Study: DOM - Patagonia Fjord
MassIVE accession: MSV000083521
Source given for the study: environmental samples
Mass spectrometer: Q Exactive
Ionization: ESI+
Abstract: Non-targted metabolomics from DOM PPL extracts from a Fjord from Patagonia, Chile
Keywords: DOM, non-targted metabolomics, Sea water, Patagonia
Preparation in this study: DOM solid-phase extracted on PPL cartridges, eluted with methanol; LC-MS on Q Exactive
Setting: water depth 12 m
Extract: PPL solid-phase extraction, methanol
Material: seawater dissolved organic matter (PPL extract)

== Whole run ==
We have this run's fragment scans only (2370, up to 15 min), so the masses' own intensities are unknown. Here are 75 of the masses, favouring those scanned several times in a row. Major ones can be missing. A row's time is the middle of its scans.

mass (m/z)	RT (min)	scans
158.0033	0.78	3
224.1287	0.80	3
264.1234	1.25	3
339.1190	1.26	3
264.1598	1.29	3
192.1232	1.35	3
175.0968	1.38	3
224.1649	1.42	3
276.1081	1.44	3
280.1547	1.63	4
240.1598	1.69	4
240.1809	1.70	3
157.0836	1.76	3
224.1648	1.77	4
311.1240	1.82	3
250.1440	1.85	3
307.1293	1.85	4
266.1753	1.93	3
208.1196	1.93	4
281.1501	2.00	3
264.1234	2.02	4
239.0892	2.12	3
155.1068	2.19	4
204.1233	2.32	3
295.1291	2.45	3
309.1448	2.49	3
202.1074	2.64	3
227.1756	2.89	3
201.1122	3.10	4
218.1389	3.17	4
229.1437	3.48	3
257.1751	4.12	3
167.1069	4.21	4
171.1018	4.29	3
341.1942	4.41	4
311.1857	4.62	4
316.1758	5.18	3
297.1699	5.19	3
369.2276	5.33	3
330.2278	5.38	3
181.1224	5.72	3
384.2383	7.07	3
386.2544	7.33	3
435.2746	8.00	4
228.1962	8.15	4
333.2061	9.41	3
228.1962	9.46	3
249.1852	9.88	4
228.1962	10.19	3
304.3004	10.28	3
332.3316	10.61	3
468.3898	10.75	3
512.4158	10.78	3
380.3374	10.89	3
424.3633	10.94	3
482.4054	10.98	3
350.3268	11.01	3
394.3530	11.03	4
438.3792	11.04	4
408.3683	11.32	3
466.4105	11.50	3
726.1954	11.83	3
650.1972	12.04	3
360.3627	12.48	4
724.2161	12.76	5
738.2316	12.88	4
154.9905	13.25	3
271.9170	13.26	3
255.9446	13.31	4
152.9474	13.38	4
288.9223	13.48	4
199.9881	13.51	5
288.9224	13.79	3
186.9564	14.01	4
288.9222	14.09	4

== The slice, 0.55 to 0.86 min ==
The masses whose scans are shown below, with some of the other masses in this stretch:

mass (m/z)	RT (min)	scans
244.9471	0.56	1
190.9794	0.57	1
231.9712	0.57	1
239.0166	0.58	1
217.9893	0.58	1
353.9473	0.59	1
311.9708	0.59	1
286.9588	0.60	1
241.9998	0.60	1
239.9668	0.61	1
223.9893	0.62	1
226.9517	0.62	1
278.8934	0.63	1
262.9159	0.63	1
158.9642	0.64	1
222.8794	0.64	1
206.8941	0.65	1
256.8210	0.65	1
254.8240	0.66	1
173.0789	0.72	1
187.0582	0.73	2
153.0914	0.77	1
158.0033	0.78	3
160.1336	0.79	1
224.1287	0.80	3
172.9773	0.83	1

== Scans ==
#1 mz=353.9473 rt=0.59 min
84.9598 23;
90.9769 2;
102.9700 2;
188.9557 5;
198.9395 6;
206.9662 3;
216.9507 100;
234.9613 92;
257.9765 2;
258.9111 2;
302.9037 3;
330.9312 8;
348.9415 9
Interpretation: Reads as inorganic or metal-containing ion. (p = 0.80)

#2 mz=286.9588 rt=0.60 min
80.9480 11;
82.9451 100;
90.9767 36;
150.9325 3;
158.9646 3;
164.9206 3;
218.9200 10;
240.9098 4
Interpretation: Reads as inorganic or metal-containing ion. (p = 0.80)

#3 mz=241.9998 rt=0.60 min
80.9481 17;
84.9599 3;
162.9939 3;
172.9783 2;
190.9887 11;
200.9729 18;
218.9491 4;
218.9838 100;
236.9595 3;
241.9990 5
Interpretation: Reads as inorganic or metal-containing ion. (p = 0.80)

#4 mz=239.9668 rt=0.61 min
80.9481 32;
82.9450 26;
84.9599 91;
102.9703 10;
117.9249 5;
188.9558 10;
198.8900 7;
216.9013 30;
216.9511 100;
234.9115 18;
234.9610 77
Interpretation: Reads as inorganic or metal-containing ion. (p = 0.80)

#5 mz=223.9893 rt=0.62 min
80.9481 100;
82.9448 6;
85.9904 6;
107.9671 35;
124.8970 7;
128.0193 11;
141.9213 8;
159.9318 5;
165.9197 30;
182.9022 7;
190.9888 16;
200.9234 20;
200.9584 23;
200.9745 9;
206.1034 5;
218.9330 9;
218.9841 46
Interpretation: Reads as inorganic or metal-containing ion. (p = 0.80)

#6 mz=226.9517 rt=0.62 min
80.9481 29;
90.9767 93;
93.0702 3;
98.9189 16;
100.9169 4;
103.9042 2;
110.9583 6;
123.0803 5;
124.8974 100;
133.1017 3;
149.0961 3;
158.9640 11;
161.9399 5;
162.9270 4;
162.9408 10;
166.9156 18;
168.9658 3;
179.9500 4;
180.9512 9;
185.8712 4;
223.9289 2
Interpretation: Reads as salt cluster ion. (p = 0.80)

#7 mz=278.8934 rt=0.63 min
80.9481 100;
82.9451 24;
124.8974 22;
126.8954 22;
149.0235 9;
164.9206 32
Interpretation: Reads as inorganic or metal-containing ion. (p = 0.80)

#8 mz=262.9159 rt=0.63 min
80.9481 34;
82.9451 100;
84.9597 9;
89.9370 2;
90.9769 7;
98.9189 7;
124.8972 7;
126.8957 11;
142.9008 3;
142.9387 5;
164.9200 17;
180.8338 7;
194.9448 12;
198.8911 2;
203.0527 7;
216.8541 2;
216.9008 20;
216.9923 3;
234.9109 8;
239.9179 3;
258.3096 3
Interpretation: Reads as inorganic or metal-containing ion. (p = 0.80)

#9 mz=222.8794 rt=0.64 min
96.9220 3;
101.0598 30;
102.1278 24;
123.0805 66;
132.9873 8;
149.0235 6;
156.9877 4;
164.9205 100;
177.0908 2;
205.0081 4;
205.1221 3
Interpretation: No confident match or formula.

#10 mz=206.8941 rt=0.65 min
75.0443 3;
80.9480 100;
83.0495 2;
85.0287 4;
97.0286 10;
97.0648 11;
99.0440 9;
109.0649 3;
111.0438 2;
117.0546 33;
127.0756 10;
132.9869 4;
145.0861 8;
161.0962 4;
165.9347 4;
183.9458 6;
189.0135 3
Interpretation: Unknown.

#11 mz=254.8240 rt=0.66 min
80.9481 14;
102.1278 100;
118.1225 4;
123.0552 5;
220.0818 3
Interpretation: Probably not a sample metabolite as such: salt cluster ion, Cl4Na5+. This scan alone may not settle the call. (p = 0.88)

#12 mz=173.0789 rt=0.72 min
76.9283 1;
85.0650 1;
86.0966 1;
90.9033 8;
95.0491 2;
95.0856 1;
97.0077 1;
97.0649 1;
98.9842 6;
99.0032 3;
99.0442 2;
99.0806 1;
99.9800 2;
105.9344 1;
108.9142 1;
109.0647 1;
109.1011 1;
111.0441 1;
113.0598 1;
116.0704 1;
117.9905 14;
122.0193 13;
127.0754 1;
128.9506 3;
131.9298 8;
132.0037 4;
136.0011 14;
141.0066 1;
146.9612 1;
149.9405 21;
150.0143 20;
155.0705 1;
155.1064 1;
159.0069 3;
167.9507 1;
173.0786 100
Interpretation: Ion formula probably C6H14NaO4+. The call may need more than this one scan.

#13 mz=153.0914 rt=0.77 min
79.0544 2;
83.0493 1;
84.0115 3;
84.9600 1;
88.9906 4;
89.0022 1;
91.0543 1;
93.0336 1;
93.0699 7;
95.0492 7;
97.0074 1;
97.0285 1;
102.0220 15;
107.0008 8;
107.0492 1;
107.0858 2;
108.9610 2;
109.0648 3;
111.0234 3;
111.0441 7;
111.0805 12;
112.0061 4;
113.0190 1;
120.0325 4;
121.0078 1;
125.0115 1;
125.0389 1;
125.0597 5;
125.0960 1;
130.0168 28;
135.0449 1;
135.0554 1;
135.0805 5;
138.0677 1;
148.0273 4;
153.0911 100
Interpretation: The ion is C9H13O2+. This scan alone may not settle the call.

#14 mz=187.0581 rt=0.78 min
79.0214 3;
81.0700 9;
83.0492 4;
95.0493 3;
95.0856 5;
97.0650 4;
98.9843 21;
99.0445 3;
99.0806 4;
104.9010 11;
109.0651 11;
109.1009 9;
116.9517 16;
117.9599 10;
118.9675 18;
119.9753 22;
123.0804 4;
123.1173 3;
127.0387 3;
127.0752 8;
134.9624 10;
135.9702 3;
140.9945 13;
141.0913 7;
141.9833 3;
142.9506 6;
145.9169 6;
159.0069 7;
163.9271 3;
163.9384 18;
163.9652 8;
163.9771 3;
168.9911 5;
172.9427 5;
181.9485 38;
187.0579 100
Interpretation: Ion formula probably C6H12NaO5+. This scan alone may not settle the call. Much of the strong signal is not assigned to this ion.

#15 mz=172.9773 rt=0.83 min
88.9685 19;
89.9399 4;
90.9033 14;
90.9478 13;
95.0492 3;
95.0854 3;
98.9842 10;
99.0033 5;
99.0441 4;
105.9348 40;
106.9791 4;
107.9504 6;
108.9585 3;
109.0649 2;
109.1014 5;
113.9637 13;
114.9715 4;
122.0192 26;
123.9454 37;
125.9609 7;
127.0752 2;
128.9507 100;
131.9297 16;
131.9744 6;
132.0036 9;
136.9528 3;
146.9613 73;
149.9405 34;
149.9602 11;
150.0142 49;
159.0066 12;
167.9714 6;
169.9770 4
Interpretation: Reads as inorganic or metal-containing ion. (p = 0.80)

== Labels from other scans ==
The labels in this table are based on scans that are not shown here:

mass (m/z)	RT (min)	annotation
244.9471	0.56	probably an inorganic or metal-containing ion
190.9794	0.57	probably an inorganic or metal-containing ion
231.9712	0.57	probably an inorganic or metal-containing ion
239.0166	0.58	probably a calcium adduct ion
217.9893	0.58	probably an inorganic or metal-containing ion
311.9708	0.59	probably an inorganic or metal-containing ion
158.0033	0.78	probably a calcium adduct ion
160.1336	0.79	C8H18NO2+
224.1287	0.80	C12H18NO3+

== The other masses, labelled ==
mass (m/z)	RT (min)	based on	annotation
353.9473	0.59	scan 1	probably an inorganic or metal-containing ion
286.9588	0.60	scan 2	probably an inorganic or metal-containing ion
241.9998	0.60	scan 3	probably an inorganic or metal-containing ion
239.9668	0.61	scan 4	probably an inorganic or metal-containing ion
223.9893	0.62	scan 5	probably an inorganic or metal-containing ion
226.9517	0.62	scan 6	probably a salt cluster ion
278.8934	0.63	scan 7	probably an inorganic or metal-containing ion
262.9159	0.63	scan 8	probably an inorganic or metal-containing ion
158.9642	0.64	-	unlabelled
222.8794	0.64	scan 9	unlabelled
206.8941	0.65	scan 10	unlabelled
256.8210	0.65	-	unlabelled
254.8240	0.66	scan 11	probably a salt cluster ion
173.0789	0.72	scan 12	tentatively C6H14NaO4+
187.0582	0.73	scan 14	tentatively C6H12NaO5+ (the spectrum may be mixed)
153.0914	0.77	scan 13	probably C9H13O2+
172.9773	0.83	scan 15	probably an inorganic or metal-containing ion